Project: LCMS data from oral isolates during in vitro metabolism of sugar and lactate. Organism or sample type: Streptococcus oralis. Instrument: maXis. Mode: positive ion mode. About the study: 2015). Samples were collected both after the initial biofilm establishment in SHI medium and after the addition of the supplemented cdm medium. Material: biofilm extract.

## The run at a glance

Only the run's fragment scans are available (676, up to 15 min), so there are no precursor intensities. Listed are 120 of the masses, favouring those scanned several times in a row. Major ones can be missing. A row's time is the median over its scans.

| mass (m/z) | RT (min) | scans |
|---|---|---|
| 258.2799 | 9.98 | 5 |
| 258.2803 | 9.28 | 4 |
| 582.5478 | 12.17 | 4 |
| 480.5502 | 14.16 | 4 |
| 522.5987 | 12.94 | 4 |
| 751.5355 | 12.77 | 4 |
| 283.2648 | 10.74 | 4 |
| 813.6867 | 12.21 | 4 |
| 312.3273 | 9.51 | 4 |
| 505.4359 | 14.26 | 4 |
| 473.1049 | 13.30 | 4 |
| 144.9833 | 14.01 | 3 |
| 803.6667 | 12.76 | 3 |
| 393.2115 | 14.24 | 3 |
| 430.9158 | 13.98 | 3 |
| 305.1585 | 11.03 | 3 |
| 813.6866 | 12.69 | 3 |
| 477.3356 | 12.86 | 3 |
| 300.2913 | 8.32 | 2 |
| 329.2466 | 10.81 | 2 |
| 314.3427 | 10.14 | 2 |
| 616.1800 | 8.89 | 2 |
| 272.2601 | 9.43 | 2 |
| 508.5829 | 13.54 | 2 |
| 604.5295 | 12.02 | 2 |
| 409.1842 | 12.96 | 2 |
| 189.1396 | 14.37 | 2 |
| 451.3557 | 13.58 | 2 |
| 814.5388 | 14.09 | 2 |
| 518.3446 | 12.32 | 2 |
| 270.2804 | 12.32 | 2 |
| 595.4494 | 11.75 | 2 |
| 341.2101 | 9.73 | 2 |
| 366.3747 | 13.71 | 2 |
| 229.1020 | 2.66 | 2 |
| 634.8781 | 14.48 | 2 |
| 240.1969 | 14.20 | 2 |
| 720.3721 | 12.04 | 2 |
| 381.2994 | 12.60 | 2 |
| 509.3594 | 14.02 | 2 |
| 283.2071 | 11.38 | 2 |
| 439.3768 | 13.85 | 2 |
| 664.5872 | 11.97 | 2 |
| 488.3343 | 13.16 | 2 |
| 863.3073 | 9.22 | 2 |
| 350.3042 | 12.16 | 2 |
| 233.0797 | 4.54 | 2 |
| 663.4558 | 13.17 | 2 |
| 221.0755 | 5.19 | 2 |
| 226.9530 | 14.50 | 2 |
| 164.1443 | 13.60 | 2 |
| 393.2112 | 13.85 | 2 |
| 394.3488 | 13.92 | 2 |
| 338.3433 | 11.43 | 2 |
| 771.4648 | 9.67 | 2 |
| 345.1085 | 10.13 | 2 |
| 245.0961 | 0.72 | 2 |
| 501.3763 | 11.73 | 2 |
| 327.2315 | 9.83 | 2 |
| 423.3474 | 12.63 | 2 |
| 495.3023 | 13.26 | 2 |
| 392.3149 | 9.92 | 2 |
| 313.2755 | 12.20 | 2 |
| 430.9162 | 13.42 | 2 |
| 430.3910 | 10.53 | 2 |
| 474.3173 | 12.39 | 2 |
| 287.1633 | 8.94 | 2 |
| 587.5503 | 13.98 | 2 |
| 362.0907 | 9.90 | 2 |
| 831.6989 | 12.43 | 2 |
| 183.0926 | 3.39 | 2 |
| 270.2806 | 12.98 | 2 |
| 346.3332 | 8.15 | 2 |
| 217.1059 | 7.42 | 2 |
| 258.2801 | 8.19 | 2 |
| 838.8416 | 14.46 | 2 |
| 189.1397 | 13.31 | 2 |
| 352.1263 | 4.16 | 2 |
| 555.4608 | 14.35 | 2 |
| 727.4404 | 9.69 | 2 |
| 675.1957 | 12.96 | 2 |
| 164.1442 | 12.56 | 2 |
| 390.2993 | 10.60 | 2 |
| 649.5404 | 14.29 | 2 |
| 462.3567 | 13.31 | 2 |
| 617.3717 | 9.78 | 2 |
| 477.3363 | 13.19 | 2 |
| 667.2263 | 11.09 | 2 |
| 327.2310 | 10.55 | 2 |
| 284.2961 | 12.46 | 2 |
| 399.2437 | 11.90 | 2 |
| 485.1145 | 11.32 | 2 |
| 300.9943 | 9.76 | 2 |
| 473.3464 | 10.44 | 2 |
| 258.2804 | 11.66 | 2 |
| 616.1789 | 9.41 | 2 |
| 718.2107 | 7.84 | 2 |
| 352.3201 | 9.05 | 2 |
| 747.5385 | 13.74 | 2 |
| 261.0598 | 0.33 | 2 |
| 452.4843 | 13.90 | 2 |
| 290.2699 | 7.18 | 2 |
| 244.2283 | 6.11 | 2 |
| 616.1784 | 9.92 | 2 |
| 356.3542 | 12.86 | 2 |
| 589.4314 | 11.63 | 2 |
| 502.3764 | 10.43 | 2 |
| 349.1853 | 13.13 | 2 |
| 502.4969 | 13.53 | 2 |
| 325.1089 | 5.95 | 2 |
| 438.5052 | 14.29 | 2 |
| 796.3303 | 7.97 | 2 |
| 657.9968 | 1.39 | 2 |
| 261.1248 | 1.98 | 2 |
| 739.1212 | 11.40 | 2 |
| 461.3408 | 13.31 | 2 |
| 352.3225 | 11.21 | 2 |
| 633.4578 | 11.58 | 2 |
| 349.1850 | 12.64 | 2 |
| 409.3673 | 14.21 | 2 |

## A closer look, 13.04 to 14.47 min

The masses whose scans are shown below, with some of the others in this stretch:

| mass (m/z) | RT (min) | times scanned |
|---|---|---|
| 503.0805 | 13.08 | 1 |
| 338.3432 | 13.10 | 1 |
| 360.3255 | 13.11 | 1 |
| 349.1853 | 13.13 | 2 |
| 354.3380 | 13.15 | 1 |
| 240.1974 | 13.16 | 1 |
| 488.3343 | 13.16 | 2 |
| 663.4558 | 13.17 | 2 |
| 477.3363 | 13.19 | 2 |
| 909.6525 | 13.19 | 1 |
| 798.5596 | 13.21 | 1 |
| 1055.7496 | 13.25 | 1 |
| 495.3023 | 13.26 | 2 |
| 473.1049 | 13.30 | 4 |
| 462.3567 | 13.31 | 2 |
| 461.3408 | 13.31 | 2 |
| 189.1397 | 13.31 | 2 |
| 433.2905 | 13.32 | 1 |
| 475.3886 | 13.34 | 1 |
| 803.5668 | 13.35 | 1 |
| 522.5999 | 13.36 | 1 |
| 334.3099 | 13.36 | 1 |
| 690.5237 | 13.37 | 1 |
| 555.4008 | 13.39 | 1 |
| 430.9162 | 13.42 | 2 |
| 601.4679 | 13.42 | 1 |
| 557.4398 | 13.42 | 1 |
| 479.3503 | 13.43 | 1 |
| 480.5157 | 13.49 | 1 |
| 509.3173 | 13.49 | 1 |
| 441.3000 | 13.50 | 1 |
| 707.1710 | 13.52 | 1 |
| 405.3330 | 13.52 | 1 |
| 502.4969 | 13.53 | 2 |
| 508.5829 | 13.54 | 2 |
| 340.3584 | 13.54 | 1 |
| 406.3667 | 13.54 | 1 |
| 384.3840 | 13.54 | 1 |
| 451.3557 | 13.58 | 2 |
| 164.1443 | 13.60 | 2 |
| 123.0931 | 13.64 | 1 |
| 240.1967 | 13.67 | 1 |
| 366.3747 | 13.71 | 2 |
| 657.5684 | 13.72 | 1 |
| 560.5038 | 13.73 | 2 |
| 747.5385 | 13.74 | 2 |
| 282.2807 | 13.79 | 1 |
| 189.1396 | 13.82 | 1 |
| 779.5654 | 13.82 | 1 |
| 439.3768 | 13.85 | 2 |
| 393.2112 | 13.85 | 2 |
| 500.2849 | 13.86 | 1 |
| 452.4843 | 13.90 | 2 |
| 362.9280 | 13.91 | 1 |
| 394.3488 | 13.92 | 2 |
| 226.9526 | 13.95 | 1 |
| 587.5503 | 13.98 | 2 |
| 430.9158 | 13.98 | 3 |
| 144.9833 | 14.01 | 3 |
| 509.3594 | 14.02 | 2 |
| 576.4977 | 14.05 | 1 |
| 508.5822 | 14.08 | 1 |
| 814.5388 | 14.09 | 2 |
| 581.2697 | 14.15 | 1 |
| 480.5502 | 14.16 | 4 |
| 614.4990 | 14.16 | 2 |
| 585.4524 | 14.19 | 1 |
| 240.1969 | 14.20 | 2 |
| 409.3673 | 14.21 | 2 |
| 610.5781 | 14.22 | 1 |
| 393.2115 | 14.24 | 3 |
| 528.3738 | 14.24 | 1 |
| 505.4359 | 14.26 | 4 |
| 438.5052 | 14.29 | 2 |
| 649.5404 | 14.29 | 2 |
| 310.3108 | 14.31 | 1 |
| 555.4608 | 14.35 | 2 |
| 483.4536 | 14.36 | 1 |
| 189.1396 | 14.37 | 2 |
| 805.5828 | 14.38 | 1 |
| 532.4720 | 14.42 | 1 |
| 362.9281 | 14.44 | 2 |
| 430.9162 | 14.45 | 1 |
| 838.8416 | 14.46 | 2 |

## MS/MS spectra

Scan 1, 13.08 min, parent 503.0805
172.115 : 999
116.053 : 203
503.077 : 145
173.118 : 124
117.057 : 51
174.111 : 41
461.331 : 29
Candidate ion formulas, none certain: C19H23N2O10S2+, score 0.10.

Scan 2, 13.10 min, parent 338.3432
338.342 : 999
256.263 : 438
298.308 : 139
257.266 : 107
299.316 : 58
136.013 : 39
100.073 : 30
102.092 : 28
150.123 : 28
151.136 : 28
Likely formula C22H43NO ([M+H]+, ion C22H44NO+). A better scan would help confirm this.
Peaks: m/z 102.092 C5H12NO+; m/z 256.263 C16H34NO+ (C6H10 lost); m/z 298.308 C19H40NO+ (C3H4 lost); m/z 338.342 precursor

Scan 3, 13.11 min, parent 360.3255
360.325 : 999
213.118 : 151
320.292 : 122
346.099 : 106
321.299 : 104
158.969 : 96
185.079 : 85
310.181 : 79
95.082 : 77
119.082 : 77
Elutes with scan 2, and the two masses fit one molecule, C22H43NO, as [M+H]+ there and [M+Na]+ here. That would make the ion C22H43NNaO+.

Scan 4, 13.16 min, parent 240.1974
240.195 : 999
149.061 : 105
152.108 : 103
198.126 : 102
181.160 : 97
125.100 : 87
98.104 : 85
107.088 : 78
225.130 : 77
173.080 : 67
Ion formula probably C14H26NO2+. A better scan would help confirm this.

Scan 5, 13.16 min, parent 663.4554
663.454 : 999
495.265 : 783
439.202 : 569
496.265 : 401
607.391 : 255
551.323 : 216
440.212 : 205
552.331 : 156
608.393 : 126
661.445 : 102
Likely formula C42H63O4P ([M+H]+, ion C42H64O4P+). Class: Organic phosphoric acids and derivatives.
Peaks: m/z 439.202 C26H32O4P+; m/z 495.265 C30H40O4P+ (C12H24 lost); m/z 551.323 C34H48O4P+ (C8H16 lost); m/z 607.391 C38H56O4P+ (C4H8 lost); m/z 663.454 precursor

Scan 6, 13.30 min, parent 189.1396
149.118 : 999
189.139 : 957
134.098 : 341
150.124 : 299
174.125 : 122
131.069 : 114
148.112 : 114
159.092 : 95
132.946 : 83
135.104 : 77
Ion formula C12H17N2+; adduct and structure open. A better scan would help confirm this.
Peaks: m/z 134.098 C9H12N+ (C3H5N lost); m/z 148.112 C10H14N+ (C2H3N lost); m/z 159.092 C10H11N2+ (C2H6 lost); m/z 189.139 precursor

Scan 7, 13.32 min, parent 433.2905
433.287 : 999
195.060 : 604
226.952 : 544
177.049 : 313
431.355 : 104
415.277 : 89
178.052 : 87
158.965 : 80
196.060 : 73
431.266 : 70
Ion formula C25H41N2O2S+; adduct and structure open. A better scan would help confirm this.

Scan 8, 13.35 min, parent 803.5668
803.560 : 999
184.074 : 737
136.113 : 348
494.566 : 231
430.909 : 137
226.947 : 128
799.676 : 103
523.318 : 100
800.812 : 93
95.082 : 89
Small ions: 136.113 C9H14N+.

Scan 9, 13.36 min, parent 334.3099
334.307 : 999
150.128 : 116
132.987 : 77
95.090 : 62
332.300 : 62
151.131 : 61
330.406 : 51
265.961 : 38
Ion formula probably C20H41NNaO+. This ion alone may not settle the call.

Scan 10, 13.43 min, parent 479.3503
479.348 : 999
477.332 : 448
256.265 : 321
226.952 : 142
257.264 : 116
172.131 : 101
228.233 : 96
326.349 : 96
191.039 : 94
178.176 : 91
Not annotated.

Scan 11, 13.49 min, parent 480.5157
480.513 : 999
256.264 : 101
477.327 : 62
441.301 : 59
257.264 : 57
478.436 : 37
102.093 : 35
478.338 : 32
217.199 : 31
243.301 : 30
Ion formula probably C32H66NO+.

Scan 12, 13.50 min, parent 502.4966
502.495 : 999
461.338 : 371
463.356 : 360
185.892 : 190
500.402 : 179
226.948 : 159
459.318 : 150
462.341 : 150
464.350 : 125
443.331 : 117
Ion formula probably C32H65NNaO+. This ion alone may not settle the call. Some main peaks are unassigned, so the spectrum may be mixed.

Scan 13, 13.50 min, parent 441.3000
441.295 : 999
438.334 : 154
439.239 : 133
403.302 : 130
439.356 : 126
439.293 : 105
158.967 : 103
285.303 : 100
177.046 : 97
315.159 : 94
Ion formula probably C26H42NaO4+. This ion alone may not settle the call.

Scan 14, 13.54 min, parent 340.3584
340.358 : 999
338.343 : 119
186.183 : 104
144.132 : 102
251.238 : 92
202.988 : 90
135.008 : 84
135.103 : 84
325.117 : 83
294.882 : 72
Ion formula C22H46NO+; adduct and structure open. A better scan would help confirm this.

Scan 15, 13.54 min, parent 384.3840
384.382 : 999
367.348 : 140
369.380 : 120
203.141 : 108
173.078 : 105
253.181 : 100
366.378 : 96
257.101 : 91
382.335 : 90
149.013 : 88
Ion formula probably C24H50NO2+. A better scan would help confirm this.

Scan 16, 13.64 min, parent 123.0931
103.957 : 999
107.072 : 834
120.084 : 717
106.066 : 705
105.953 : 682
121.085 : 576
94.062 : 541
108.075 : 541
Likely formula C7H10N2 ([M+H]+, ion C7H11N2+).

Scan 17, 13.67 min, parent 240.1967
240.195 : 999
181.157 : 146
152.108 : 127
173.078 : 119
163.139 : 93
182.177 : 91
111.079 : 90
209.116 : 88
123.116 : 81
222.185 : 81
Ion formula probably C14H26NO2+.
Peaks: m/z 111.079 C7H11O+ (C7H15NO lost); m/z 123.116 C9H15+ (C5H11NO2 lost); m/z 152.108 C9H14NO+ (C5H12O lost); m/z 181.157 C12H21O+ (C2H5NO lost); m/z 222.185 C14H24NO+ (H2O lost); m/z 240.195 precursor

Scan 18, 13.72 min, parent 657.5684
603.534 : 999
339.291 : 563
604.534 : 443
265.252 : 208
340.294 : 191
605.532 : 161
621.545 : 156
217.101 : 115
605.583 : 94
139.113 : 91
Ion formula probably C39H77O7+.
Peaks: m/z 139.113 C9H15O+; m/z 265.252 C18H33O+; m/z 339.291 C21H39O3+; m/z 603.534 C39H71O4+ (3 H2O lost); m/z 605.532 C35H73O7+ (C4H4 lost); m/z 621.545 C39H73O5+ (2 H2O lost)

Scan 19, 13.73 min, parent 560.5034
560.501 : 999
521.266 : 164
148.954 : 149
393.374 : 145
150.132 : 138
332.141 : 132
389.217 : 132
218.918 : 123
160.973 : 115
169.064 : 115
Ion formula C34H67NNaO3+; adduct and structure open. This ion alone may not settle the call.

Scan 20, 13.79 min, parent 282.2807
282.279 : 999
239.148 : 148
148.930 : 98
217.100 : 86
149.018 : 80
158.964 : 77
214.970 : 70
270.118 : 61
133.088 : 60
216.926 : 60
Ion formula probably C18H36NO+. A better scan would help confirm this.

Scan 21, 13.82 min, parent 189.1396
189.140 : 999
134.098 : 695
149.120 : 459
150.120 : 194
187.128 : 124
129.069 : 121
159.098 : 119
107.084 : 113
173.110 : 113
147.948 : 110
Ion formula C12H17N2+; adduct and structure open. A better scan would help confirm this.
Peaks: m/z 107.084 C8H11+ (C4H6N2 lost); m/z 129.069 C10H9+ (C2H8N2 lost); m/z 134.098 C9H12N+ (C3H5N lost); m/z 189.140 precursor

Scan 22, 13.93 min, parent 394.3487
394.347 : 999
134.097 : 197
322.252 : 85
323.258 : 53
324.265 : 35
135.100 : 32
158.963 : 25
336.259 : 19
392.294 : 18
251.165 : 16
[M+H]+ of C28H43N; best candidate, uncertain: DODPA, CC(C)(C)CC(C)(C)c1ccc(Nc2ccc(C(C)(C)CC(C)(C)C)cc2)cc1. Class: Benzene and substituted derivatives.
Peaks: m/z 134.097 C9H12N+; m/z 322.252 C23H32N+ (C5H12 lost); m/z 324.265 C23H34N+ (C5H10 lost); m/z 394.347 precursor
Chance of each structure for C28H43N [M+H]+: DODPA, CC(C)(C)CC(C)(C)c1ccc(Nc2ccc(C(C)(C)CC(C)(C)C)cc2)cc1: 0.63; CCC(C)CC(C)(C)c1ccc(Nc2ccc(C(C)(C)CC(C)(C)C)cc2)cc1: 0.07; something else: 0.30

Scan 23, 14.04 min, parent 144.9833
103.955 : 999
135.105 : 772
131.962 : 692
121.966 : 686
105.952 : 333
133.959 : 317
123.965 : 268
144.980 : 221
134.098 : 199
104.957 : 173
Likely inorganic or metal-containing ion.

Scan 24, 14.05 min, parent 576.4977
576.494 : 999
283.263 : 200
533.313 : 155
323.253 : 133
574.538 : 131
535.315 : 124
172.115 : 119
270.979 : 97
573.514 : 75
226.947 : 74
Ion formula probably C34H67NNaO4+. This ion alone may not settle the call.

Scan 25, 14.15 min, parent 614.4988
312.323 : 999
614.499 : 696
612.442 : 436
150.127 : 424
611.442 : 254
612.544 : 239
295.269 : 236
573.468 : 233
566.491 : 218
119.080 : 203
Precursor loses CH4S to 566.491.

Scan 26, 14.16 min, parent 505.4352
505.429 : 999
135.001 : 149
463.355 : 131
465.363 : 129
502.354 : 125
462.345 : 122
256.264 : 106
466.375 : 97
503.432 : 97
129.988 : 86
Ion formula probably C29H58N2NaO3+. A better scan would help confirm this.

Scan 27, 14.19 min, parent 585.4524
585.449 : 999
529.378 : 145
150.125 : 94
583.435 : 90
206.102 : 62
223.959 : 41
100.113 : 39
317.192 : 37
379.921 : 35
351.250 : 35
Small ions: 100.113 C6H14N+.

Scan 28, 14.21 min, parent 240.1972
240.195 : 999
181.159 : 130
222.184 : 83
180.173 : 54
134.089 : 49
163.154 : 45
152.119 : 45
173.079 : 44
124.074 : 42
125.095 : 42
Ion formula probably C14H26NO2+.

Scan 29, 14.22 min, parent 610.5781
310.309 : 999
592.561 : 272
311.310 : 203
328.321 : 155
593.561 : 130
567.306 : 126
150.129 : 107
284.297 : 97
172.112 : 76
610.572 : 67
Likely formula C38H75NO4 ([M+H]+, ion C38H76NO4+). Class: Sphingolipids.
Peaks: m/z 150.129 C10H16N+; m/z 172.112 C12H14N+; m/z 284.297 C18H38NO+; m/z 310.309 C20H40NO+; m/z 328.321 C20H42NO2+; m/z 592.561 C38H74NO3+ (H2O lost); m/z 610.572 precursor

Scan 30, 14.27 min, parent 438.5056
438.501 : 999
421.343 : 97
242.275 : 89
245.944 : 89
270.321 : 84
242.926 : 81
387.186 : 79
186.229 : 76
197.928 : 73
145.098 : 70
Ion formula probably C30H64N+. A better scan would help confirm this.

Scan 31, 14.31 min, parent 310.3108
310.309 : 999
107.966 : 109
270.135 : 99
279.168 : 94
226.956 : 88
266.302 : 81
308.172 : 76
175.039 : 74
Ion formula probably C20H40NO+. Possibly formed in the source.

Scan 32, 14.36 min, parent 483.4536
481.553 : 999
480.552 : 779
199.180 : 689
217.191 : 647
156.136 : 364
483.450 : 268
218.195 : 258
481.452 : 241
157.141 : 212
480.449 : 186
Ion formula C29H59N2O3+; adduct and structure open. A better scan would help confirm this. Some main peaks are unassigned, so the spectrum may be mixed.

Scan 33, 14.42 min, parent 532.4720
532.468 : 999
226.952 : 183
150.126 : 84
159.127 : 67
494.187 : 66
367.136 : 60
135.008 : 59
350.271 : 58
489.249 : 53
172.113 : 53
Ion formula probably C32H63NNaO3+. This ion alone may not settle the call.

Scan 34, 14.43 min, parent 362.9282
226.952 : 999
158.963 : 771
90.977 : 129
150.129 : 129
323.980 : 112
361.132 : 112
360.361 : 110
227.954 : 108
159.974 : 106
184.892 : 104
Likely salt cluster ion.

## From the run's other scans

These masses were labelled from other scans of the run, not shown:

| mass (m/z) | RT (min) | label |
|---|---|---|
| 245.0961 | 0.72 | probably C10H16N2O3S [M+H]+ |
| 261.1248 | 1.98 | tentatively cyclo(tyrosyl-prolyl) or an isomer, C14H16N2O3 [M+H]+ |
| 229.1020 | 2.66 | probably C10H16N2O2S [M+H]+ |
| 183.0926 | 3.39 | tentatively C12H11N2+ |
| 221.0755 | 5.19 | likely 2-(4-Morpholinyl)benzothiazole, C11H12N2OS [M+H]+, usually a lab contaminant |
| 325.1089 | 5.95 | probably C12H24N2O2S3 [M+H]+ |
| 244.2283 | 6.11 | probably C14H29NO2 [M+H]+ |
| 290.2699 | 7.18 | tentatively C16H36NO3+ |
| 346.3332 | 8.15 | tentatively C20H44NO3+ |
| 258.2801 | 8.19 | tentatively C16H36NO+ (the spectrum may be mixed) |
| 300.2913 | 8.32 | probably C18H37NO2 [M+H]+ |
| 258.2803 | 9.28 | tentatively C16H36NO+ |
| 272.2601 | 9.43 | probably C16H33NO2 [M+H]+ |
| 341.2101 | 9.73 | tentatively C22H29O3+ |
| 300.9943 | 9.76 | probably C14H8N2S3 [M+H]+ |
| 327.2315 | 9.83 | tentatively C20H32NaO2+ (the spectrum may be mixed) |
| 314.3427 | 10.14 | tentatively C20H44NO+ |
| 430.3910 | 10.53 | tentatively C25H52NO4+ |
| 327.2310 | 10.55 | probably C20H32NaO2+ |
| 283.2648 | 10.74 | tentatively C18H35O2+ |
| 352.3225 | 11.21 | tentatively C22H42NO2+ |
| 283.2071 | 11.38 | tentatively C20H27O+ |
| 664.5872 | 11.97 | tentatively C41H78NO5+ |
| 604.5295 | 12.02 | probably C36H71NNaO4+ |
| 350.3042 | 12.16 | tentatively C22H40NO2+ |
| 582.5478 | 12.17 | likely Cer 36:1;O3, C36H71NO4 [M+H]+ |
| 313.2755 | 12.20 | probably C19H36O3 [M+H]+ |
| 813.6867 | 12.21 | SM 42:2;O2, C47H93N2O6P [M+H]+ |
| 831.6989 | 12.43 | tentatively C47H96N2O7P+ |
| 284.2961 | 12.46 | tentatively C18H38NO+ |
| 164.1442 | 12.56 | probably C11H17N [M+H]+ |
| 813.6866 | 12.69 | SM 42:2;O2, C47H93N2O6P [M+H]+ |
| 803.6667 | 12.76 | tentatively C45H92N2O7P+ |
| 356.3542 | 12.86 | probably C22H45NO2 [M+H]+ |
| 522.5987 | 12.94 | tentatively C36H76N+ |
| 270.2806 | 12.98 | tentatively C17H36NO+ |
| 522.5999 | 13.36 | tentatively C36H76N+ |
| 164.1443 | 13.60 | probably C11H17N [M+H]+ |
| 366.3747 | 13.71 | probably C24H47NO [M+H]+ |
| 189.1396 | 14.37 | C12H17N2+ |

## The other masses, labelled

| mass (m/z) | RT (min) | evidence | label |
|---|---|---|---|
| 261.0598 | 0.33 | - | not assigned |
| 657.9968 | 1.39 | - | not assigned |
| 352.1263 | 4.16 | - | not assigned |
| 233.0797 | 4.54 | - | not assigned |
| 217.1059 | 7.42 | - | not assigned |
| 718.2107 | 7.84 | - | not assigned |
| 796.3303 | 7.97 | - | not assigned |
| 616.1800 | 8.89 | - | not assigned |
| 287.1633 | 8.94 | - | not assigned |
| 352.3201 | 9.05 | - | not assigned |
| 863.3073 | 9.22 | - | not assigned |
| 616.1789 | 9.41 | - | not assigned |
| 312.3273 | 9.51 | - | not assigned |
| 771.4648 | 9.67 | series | probably a PEG-type polymer or detergent, one of a series 44.026 Da apart in neutral mass |
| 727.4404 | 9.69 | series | probably a PEG-type polymer or detergent, one of a series 44.026 Da apart in neutral mass |
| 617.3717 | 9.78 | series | probably a PEG-type polymer or detergent, one of a series 44.026 Da apart in neutral mass |
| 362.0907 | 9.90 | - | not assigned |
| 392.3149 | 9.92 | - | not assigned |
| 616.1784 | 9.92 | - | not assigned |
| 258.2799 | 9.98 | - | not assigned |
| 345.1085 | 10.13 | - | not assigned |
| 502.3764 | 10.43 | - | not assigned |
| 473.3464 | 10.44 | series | probably a PEG-type polymer or detergent, one of a series 44.026 Da apart in neutral mass |
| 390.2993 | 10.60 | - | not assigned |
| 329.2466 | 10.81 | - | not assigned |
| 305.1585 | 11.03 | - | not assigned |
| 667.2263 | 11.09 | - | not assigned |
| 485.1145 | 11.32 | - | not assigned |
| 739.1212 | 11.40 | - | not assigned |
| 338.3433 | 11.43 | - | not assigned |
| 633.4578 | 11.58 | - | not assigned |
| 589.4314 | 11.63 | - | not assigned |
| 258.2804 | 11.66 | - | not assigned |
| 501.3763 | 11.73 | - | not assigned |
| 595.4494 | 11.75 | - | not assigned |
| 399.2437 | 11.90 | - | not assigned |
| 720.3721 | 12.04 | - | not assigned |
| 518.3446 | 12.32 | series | probably a PEG-type polymer or detergent, one of a series 44.026 Da apart in neutral mass |
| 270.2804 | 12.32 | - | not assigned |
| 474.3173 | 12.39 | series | probably a PEG-type polymer or detergent, one of a series 44.026 Da apart in neutral mass |
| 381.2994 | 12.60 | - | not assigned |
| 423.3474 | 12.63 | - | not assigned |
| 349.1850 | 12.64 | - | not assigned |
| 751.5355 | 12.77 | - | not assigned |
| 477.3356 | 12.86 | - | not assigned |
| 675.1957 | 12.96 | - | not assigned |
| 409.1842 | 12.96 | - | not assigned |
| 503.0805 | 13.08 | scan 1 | not assigned |
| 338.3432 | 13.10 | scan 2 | probably C22H43NO [M+H]+ |
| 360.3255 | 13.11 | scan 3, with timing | probably [M+Na]+ of the molecule that gives 338.3432 (C22H43NO) |
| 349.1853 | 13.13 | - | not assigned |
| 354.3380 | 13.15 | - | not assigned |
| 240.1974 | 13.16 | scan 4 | tentatively C14H26NO2+ |
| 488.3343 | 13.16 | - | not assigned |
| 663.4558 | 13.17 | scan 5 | probably C42H63O4P [M+H]+ |
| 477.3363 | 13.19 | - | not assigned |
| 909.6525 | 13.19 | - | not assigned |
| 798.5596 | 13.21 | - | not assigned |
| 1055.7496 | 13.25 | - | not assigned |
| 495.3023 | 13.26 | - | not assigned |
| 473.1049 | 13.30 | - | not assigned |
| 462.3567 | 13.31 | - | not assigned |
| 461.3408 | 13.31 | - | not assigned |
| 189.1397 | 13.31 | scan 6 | probably C12H17N2+ |
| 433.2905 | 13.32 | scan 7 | probably C25H41N2O2S+ |
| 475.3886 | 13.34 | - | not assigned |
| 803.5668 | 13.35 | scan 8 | not assigned |
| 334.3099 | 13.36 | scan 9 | tentatively C20H41NNaO+ |
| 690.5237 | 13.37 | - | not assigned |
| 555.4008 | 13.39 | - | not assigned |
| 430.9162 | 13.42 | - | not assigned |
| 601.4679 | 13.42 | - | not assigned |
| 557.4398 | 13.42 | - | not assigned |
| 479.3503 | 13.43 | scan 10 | not assigned |
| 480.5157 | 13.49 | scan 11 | tentatively C32H66NO+ |
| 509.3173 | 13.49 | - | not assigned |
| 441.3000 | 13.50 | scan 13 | tentatively C26H42NaO4+ |
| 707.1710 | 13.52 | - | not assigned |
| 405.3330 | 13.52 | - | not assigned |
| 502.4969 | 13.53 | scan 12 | tentatively C32H65NNaO+ (the spectrum may be mixed) |
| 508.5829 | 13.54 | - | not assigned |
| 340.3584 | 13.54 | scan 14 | probably C22H46NO+ |
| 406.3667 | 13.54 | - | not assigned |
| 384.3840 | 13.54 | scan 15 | tentatively C24H50NO2+ |
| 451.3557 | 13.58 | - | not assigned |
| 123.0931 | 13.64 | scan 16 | probably C7H10N2 [M+H]+ |
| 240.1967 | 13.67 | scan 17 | tentatively C14H26NO2+ |
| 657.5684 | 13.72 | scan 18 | tentatively C39H77O7+ |
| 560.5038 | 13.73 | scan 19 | probably C34H67NNaO3+ |
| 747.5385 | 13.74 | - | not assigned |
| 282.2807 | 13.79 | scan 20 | tentatively C18H36NO+ |
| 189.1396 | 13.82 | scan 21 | probably C12H17N2+ |
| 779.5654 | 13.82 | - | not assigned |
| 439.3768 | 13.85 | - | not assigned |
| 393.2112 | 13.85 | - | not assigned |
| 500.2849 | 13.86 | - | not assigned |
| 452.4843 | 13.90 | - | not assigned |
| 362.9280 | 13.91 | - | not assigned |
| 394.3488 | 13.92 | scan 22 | tentatively DODPA, C28H43N [M+H]+, usually a lab contaminant |
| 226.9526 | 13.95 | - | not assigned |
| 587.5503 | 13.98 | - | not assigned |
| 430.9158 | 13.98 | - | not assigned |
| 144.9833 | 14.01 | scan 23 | probably an inorganic or metal-containing ion |
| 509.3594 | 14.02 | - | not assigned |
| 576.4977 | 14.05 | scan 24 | tentatively C34H67NNaO4+ |
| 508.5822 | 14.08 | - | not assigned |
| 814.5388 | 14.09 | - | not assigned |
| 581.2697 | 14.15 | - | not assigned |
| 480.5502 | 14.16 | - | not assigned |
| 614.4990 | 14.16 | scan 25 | not assigned |
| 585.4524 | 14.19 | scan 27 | not assigned |
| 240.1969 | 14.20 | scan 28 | tentatively C14H26NO2+ |
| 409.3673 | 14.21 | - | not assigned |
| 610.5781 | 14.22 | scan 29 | probably C38H75NO4 [M+H]+ |
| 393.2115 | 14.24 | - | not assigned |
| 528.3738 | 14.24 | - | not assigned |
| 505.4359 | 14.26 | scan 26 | tentatively C29H58N2NaO3+ |
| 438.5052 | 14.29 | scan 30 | tentatively C30H64N+ |
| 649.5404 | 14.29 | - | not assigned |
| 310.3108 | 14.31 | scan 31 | tentatively C20H40NO+ |
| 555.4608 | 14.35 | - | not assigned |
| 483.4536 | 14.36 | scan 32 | probably C29H59N2O3+ (the spectrum may be mixed) |
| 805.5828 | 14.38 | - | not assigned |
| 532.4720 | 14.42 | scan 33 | tentatively C32H63NNaO3+ |
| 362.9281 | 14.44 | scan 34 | probably a salt cluster ion |
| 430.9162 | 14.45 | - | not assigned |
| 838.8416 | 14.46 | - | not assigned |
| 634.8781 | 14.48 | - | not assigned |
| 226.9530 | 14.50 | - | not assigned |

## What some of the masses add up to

- At 13.10 min, 2 masses probably come from one molecule, C22H43NO: 338.3432 [M+H]+ and 360.3255 [M+Na]+.